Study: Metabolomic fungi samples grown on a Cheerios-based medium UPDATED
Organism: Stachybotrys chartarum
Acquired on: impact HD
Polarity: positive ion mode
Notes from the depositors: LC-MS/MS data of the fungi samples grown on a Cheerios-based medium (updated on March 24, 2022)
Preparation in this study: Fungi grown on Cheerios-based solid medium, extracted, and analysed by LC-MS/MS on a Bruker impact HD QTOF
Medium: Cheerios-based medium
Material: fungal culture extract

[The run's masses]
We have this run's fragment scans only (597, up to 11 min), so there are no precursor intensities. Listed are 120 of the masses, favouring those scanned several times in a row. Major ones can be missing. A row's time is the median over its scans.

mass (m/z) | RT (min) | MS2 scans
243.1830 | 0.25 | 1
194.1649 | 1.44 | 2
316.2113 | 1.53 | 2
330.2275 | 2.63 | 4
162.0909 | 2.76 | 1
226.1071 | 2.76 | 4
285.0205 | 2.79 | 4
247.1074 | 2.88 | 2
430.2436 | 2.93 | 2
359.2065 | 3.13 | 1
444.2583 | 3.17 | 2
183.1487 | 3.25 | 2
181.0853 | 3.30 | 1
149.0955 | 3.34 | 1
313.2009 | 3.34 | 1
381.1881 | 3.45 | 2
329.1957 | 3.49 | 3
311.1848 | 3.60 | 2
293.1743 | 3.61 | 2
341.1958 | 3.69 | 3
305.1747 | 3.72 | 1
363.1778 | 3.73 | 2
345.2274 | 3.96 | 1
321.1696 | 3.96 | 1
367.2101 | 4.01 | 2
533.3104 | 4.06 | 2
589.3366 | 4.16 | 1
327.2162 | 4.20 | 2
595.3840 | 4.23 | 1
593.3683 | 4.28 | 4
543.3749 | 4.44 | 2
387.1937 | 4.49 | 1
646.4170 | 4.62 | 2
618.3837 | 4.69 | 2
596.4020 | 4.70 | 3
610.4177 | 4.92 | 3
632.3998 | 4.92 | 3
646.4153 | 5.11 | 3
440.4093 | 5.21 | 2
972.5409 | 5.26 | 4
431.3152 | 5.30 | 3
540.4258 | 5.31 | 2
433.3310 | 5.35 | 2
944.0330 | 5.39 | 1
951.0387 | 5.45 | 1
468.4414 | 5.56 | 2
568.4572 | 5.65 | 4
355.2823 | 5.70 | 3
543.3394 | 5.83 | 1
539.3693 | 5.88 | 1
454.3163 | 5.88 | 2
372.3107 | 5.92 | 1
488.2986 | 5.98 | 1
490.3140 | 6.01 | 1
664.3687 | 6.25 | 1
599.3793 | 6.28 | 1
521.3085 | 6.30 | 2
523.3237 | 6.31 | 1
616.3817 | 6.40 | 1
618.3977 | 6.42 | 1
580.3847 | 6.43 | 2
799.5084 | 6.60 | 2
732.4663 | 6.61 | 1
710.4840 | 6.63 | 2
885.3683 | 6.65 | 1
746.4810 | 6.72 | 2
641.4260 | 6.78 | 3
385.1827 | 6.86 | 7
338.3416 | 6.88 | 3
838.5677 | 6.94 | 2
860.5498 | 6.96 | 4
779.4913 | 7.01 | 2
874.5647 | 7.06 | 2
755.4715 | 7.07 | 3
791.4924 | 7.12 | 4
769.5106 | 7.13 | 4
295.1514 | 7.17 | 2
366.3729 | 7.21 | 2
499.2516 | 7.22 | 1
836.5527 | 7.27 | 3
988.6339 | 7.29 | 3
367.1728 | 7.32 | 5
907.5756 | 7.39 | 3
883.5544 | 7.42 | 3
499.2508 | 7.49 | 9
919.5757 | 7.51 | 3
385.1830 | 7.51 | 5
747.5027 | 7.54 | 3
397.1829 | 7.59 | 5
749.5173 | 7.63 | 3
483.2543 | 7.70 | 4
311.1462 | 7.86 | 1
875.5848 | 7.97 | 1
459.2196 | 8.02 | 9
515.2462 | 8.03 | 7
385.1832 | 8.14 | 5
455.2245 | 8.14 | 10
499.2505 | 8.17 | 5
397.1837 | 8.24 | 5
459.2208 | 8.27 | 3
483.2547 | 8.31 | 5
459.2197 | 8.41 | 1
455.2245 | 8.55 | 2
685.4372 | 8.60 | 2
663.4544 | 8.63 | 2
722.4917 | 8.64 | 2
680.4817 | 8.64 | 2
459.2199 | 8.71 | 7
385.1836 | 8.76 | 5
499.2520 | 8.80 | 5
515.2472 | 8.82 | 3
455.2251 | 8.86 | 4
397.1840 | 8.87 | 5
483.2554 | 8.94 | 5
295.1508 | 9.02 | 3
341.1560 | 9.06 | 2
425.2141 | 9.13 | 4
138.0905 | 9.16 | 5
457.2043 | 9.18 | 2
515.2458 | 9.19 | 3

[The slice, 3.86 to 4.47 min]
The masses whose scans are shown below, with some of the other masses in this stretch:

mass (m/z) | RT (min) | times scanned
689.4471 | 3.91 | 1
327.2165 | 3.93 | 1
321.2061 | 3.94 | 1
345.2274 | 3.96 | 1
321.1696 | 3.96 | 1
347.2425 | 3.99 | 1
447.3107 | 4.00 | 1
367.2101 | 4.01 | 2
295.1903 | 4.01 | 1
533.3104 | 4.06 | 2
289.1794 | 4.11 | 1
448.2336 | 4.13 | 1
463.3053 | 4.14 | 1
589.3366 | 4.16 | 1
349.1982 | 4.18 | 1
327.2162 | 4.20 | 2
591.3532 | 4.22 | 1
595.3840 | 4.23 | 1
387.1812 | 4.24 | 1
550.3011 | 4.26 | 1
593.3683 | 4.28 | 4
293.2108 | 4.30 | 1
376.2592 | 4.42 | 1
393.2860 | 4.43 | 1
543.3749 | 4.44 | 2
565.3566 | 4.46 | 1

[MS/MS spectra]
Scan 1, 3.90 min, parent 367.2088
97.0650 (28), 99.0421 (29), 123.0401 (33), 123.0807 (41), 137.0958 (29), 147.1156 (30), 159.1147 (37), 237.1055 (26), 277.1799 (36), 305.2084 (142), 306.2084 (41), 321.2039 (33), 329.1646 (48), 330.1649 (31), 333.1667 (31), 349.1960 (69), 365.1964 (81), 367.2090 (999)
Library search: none. No formula scored well. Losses from the precursor: H2O to 349.1960, CH2O2 to 321.2039.

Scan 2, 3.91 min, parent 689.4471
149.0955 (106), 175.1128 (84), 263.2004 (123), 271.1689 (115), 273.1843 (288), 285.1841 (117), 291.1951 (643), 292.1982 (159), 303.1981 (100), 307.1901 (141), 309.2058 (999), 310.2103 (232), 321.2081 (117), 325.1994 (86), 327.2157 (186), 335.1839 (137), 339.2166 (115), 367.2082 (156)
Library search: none. No formula scored well.

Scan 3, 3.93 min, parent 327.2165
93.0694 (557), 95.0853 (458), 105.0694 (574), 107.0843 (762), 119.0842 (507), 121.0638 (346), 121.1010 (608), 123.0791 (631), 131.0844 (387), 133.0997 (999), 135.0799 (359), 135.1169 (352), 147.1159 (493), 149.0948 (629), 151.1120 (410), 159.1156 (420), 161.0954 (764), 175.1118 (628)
Composition C18H31O5+; not identified further. Estimated probability 0.95.
Annotated peaks: 93.0694: C7H9+; 95.0853: C7H11+; 105.0694: C8H9+; 107.0843: C8H11+; 119.0842: C9H11+; 121.0638: C8H9O+; 121.1010: C9H13+; 131.0844: C10H11+; 133.0997: C10H13+; 135.0799: C9H11O+; 135.1169: C10H15+; 147.1159: C11H15+; 149.0948: C10H13O+; 151.1120: C10H15O+; 159.1156: C12H15+; 161.0954: C11H13O+; 175.1118: C12H15O+

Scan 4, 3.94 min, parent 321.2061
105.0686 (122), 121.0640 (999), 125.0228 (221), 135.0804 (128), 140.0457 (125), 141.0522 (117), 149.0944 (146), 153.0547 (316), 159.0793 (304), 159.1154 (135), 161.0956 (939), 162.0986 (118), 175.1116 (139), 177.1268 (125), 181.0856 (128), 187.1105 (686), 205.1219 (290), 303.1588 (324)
Likely formula C19H28O4 ([M+H]+, ion C19H29O4+). Estimated probability 0.72.
Annotated peaks: 105.0686: C8H9+; 121.0640: C8H9O+; 125.0228: C6H5O3+; 135.0804: C9H11O+; 140.0457: C7H8O3+•; 153.0547: C8H9O3+; 159.0793: C11H11O+; 159.1154: C12H15+; 161.0956: C11H13O+; 175.1116: C12H15O+; 177.1268: C12H17O+; 181.0856: C10H13O3+; 187.1105: C13H15O+; 205.1219: C13H17O2+

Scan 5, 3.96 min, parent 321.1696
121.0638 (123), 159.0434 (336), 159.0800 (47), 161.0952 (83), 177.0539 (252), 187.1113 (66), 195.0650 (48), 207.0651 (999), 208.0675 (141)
Likely formula C18H24O5 ([M+H]+, ion C18H25O5+). Estimated probability 0.84.
Possible structures for C18H24O5 [M+H]+ (probability): COc1c(C)c2c(c(O)c1CC(C)=C(C)CCCO)C(=O)OC2 0.07; COc1c(C)c2c(c(O)c1CC=C(C)CCC(C)O)C(=O)OC2 (in silico) 0.07; COc1c(C)c2c(c(O)c1CC=C(C)CCCCO)C(=O)OC2 (in silico) 0.06; not listed 0.80
Annotated peaks: 121.0638: C8H9O+; 159.0434: C10H7O2+; 159.0800: C11H11O+; 161.0952: C11H13O+; 177.0539: C10H9O3+; 187.1113: C13H15O+; 195.0650: C10H11O4+; 207.0651: C11H11O4+

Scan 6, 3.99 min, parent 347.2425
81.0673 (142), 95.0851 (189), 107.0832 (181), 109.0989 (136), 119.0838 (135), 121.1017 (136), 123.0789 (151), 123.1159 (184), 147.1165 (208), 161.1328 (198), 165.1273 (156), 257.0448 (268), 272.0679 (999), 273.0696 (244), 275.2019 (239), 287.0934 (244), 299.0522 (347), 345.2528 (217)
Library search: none. No formula scored well. Low-mass fragments fit 161.1328 C12H17+, 147.1165 C11H15+, 121.1017 C9H13+, 95.0851 C7H11+.

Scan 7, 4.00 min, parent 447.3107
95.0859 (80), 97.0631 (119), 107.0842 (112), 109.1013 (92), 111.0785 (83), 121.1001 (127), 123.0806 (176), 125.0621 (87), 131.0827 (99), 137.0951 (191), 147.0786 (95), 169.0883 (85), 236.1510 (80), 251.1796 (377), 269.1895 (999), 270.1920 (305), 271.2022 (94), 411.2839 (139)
Best ion formula, uncertain: C27H43O5+. A better scan would help confirm this. Estimated probability 0.84.
Annotated peaks: 95.0859: C7H11+; 107.0842: C8H11+; 109.1013: C8H13+; 121.1001: C9H13+; 137.0951: C9H13O+; 269.1895: C19H25O+

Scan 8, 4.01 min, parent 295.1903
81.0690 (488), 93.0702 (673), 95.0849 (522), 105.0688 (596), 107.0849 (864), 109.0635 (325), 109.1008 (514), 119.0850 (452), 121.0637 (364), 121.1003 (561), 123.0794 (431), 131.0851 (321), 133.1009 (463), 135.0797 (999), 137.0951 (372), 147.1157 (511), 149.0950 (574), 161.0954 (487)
Likely formula C17H26O4 ([M+H]+, ion C17H27O4+). Estimated probability 0.84.
Annotated peaks: 81.0690: C6H9+; 93.0702: C7H9+; 95.0849: C7H11+; 105.0688: C8H9+; 107.0849: C8H11+; 109.0635: C7H9O+; 109.1008: C8H13+; 119.0850: C9H11+; 121.0637: C8H9O+; 121.1003: C9H13+; 131.0851: C10H11+; 133.1009: C10H13+; 135.0797: C9H11O+; 137.0951: C9H13O+; 147.1157: C11H15+; 149.0950: C10H13O+; 161.0954: C11H13O+

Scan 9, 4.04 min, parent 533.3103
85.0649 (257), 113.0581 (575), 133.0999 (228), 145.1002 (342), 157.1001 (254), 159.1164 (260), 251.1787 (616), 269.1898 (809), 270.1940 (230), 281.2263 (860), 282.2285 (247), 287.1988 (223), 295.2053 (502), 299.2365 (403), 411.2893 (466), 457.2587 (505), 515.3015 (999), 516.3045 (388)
Likely formula C30H44O8 ([M+H]+, ion C30H45O8+). Estimated probability 0.91.
Annotated peaks: 85.0649: C5H9O+; 133.0999: C10H13+; 145.1002: C11H13+; 157.1001: C12H13+; 159.1164: C12H15+; 251.1787: C19H23+; 269.1898: C19H25O+; 281.2263: C21H29+; 287.1988: C19H27O2+; 295.2053: C21H27O+; 299.2365: C21H31O+; 411.2893: C27H39O3+; 457.2587: C27H37O6+ (loss of C3H8O2); 515.3015: C30H43O7+ (loss of H2O)

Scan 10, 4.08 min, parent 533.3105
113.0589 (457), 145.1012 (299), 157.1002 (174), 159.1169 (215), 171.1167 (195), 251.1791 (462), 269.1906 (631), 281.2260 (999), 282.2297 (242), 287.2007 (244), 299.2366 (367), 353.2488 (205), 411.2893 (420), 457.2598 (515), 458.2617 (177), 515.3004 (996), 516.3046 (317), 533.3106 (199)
Composition C30H45O8+; not identified further. Estimated probability 0.98.
Annotated peaks: 113.0589: C6H9O2+; 145.1012: C11H13+; 157.1002: C12H13+; 159.1169: C12H15+; 171.1167: C13H15+; 251.1791: C19H23+; 269.1906: C19H25O+; 281.2260: C21H29+; 287.2007: C19H27O2+; 299.2366: C21H31O+; 353.2488: C24H33O2+; 411.2893: C27H39O3+; 457.2598: C27H37O6+ (loss of C3H8O2); 515.3004: C30H43O7+ (loss of H2O); 533.3106: precursor

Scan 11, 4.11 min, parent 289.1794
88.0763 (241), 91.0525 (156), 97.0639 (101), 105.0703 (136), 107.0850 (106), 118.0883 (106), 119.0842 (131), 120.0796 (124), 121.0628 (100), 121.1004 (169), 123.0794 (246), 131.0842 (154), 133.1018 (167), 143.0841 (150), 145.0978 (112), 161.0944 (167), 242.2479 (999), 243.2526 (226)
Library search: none. No formula scored well. Low-mass fragments fit 133.1018 C10H13+, 121.1004 C9H13+, 107.0850 C8H11+, 105.0703 C8H9+, 88.0763 C4H10NO+.

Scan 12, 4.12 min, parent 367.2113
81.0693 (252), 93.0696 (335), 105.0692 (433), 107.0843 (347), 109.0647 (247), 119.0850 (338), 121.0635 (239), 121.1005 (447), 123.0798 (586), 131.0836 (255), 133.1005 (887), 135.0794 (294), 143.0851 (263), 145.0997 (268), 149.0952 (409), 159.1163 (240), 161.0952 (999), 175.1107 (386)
Composition C20H31O6+; not identified further. Estimated probability 1.00.
Annotated peaks: 81.0693: C6H9+; 93.0696: C7H9+; 105.0692: C8H9+; 107.0843: C8H11+; 109.0647: C7H9O+; 119.0850: C9H11+; 121.0635: C8H9O+; 121.1005: C9H13+; 133.1005: C10H13+; 135.0794: C9H11O+; 143.0851: C11H11+; 145.0997: C11H13+; 149.0952: C10H13O+; 159.1163: C12H15+; 161.0952: C11H13O+; 175.1107: C12H15O+

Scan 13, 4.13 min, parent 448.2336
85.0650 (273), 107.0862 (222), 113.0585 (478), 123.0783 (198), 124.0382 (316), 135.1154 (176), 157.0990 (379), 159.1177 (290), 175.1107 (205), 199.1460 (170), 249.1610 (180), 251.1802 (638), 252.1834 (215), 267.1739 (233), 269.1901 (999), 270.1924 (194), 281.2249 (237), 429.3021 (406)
Best ion formula, uncertain: C24H34NO7+. Estimated probability 0.59.
Annotated peaks: 85.0650: C5H9O+; 107.0862: C8H11+; 113.0585: C6H9O2+; 124.0382: C6H6NO2+; 135.1154: C10H15+; 159.1177: C12H15+; 175.1107: C12H15O+; 251.1802: C19H23+; 267.1739: C19H23O+; 269.1901: C19H25O+; 281.2249: C21H29+

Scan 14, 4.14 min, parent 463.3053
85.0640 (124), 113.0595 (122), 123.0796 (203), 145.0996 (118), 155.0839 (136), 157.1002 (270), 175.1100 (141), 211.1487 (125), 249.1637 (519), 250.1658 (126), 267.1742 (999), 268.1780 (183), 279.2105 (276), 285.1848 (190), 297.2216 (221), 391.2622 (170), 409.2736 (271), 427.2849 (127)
Likely formula C27H42O6 ([M+H]+, ion C27H43O6+). Estimated probability 0.89. Class: Steroids and steroid derivatives.
Annotated peaks: 85.0640: C5H9O+; 113.0595: C6H9O2+; 157.1002: C12H13+; 175.1100: C12H15O+; 211.1487: C16H19+; 249.1637: C19H21+; 285.1848: C19H25O2+; 297.2216: C21H29O+; 391.2622: C27H35O2+; 409.2736: C27H37O3+ (loss of 3 H2O); 427.2849: C27H39O4+ (loss of 2 H2O)

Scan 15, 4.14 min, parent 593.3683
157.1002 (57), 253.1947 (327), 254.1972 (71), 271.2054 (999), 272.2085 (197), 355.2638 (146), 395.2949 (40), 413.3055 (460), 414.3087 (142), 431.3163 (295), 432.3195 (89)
Tentatively CC1C2C(CC3C4CC=C5CC(O)CCC5(C)C4CCC32C)OC12CCC(C)(COC1OC(CO)C(O)C(O)C1O)O2 or a related isomer (C33H52O9, [M+H]+). Estimated probability 0.50. Class: Steroids and steroid derivatives.
Annotated peaks: 157.1002: C12H13+; 253.1947: C19H25+; 271.2054: C19H27O+; 355.2638: C24H35O2+; 395.2949: C27H39O2+; 413.3055: C27H41O3+; 431.3163: C27H43O4+

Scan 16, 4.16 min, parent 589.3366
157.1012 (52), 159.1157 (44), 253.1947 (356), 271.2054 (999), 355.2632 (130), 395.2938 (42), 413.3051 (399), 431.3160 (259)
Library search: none. Tentative formulas, best first: C33H49O9+ 0.26. Losses from the precursor: C6H8O6 to 413.3051. Low-mass fragments fit 157.1012 C12H13+.

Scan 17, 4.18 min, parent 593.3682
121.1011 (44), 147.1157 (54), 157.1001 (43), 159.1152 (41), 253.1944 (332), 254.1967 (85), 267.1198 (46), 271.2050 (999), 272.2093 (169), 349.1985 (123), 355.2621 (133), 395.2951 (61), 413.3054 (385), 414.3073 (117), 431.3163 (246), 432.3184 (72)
Tentatively CC1C2C(CC3C4CC=C5CC(O)CCC5(C)C4CCC32C)OC12CCC(C)(COC1OC(CO)C(O)C(O)C1O)O2 or a related isomer (C33H52O9, [M+H]+). Estimated probability 0.50. Class: Steroids and steroid derivatives.
Annotated peaks: 121.1011: C9H13+; 147.1157: C11H15+; 157.1001: C12H13+; 159.1152: C12H15+; 253.1944: C19H25+; 271.2050: C19H27O+; 349.1985: C20H29O5+; 355.2621: C24H35O2+; 395.2951: C27H39O2+; 413.3054: C27H41O3+; 431.3163: C27H43O4+

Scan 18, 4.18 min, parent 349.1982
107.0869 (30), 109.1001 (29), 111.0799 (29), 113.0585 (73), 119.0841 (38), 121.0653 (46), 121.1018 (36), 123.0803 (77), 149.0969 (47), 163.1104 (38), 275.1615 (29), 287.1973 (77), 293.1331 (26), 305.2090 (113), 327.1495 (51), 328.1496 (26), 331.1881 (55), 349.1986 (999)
Best ion formula, uncertain: C18H30NaO5+. Estimated probability 0.59.
Annotated peaks: 109.1001: C8H13+; 111.0799: C7H11O+; 113.0585: C6H9O2+; 121.0653: C8H9O+; 121.1018: C9H13+; 149.0969: C10H13O+; 163.1104: C11H15O+; 287.1973: C17H28NaO2+ (loss of CH2O3); 293.1331: C14H22NaO5+ (loss of C4H8); 305.2090: C17H30NaO3+ (loss of CO2); 331.1881: C18H28NaO4+ (loss of H2O); 349.1986: precursor

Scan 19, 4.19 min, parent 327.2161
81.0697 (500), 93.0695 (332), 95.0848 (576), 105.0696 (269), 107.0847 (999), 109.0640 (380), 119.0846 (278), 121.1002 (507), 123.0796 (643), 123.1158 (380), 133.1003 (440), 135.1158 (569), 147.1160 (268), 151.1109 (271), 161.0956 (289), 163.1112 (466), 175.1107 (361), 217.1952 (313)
Best ion formula, uncertain: C18H31O5+. Estimated probability 0.59.
Annotated peaks: 81.0697: C6H9+; 93.0695: C7H9+; 95.0848: C7H11+; 105.0696: C8H9+; 107.0847: C8H11+; 109.0640: C7H9O+; 119.0846: C9H11+; 121.1002: C9H13+; 123.1158: C9H15+; 133.1003: C10H13+; 135.1158: C10H15+; 147.1160: C11H15+; 151.1109: C10H15O+; 161.0956: C11H13O+; 163.1112: C11H15O+; 175.1107: C12H15O+; 217.1952: C16H25+

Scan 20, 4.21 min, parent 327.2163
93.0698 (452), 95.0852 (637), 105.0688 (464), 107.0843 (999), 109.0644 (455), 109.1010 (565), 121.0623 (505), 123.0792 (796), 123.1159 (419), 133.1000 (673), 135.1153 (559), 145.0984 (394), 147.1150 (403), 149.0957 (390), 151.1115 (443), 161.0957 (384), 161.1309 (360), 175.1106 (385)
Best ion formula, uncertain: C18H31O5+. Estimated probability 0.59.
Annotated peaks: 93.0698: C7H9+; 95.0852: C7H11+; 105.0688: C8H9+; 107.0843: C8H11+; 109.0644: C7H9O+; 109.1010: C8H13+; 123.1159: C9H15+; 133.1000: C10H13+; 135.1153: C10H15+; 149.0957: C10H13O+; 151.1115: C10H15O+; 161.0957: C11H13O+; 161.1309: C12H17+; 175.1106: C12H15O+

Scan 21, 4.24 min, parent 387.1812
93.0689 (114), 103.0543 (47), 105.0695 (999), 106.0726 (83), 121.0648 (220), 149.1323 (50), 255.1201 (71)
Likely formula C22H26O6 ([M+H]+, ion C22H27O6+). Estimated probability 0.88.
Possible structures for C22H26O6 [M+H]+ (probability): Cc1ccc(C2OC3COC(c4ccc(C)cc4)OC3C(C(O)CO)O2)cc1 0.51; Cc1ccc(C2OCC(C3OC(c4ccc(C)cc4)OC3C(O)CO)O2)cc1 0.05; Cc1ccc(C2OCC(C(O)C(O)C3COC(c4ccc(C)cc4)O3)O2)cc1 0.04; not listed 0.40
Annotated peaks: 93.0689: C7H9+; 103.0543: C8H7+; 105.0695: C8H9+; 121.0648: C8H9O+; 149.1323: C11H17+

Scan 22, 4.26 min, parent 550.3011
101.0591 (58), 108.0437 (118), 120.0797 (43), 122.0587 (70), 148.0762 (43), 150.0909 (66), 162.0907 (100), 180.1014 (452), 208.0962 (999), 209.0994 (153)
Best ion formula, uncertain: C29H44NO9+. Estimated probability 0.58.
Annotated peaks: 101.0591: C5H9O2+; 108.0437: C6H6NO+; 120.0797: C8H10N+; 122.0587: C7H8NO+; 148.0762: C9H10NO+; 150.0909: C9H12NO+; 162.0907: C10H12NO+; 180.1014: C10H14NO2+; 208.0962: C11H14NO3+

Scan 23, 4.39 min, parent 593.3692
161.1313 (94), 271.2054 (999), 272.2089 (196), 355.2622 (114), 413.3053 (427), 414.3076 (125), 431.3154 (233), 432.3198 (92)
Tentatively CC1C2C(CC3C4CC=C5CC(O)CCC5(C)C4CCC32C)OC12CCC(C)(COC1OC(CO)C(O)C(O)C1O)O2 or a related isomer (C33H52O9, [M+H]+). Estimated probability 0.50. Class: Steroids and steroid derivatives.
Annotated peaks: 161.1313: C12H17+; 271.2054: C19H27O+; 355.2622: C24H35O2+; 413.3053: C27H41O3+; 431.3154: C27H43O4+

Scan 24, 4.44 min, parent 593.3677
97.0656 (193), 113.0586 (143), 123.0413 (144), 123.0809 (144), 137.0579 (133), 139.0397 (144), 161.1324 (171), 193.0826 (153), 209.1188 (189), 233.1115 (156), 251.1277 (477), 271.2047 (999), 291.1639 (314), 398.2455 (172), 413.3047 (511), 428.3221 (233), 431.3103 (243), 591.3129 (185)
Best ion formula, uncertain: C33H53O9+. Estimated probability 0.67. Class: Steroids and steroid derivatives.
Possible structures for C33H52O9 [M+H]+ (probability): nuatigenin 3-glucopyranoside, CC1C2C(CC3C4CC=C5CC(OC6OC(CO)C(O)C(O)C6O)CCC5(C)C4CCC32C)OC12CCC(C)(CO)O2 0.14; CC1CCC2(OC1)OC1CC3C4CC=C5CC(O)CC(OC6OC(CO)C(O)C(O)C6O)C5(C)C4CCC3(C)C1C2C 0.05; CC1CCC2(OC1)OC1CC3C4CCC5CC(OC6OC(CO)C(O)C(O)C6O)CCC5(C)C4C(=O)CC3(C)C1C2C 0.05; not listed 0.76
Annotated peaks: 97.0656: C6H9O+; 113.0586: C6H9O2+; 139.0397: C7H7O3+; 161.1324: C12H17+; 251.1277: C14H19O4+; 271.2047: C19H27O+; 398.2455: C25H34O4+•; 413.3047: C27H41O3+

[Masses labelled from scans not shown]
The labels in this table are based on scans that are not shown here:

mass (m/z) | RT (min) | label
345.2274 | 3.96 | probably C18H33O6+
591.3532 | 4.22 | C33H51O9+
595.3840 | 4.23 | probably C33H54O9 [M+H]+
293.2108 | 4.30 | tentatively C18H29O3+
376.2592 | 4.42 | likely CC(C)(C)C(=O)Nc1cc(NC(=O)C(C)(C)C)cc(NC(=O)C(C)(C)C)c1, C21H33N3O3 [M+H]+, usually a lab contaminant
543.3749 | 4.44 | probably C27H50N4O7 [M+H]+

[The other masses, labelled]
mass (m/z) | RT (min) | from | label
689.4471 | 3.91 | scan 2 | unassigned
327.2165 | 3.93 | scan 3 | C18H31O5+
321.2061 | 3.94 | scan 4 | probably C19H28O4 [M+H]+
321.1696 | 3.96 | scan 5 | probably C18H24O5 [M+H]+
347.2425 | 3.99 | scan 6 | unassigned
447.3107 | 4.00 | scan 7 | tentatively C27H43O5+
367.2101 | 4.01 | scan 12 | C20H31O6+
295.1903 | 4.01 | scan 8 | probably C17H26O4 [M+H]+
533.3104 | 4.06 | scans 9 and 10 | probably C30H44O8 [M+H]+
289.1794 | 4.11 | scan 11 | unassigned
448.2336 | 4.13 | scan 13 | tentatively C24H34NO7+
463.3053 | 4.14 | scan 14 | probably C27H42O6 [M+H]+
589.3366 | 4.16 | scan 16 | unassigned
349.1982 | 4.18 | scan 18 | tentatively C18H30NaO5+
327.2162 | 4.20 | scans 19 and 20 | tentatively C18H31O5+
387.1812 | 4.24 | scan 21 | probably C22H26O6 [M+H]+
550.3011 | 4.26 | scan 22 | tentatively C29H44NO9+
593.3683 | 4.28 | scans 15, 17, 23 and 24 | tentatively CC1C2C(CC3C4CC=C5CC(O)CCC5(C)C4CCC32C)OC12CCC(C)(COC1OC(CO)C(O)C(O)C1O)O2 or an isomer, C33H52O9 [M+H]+
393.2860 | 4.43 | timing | probably [M+NH4]+ of the molecule that gives 376.2592 (C21H33N3O3), usually a lab contaminant
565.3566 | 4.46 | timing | probably [M+Na]+ of the molecule that gives 543.3749 (C27H50N4O7)

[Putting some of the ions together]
- At 4.42 min, 2 masses probably come from one molecule, likely CC(C)(C)C(=O)Nc1cc(NC(=O)C(C)(C)C)cc(NC(=O)C(C)(C)C)c1 (C21H33N3O3), usually a lab contaminant: 376.2592 [M+H]+ and 393.2860 [M+NH4]+.
- At 4.44 min, 2 masses probably come from one molecule, C27H50N4O7: 543.3749 [M+H]+ and 565.3566 [M+Na]+.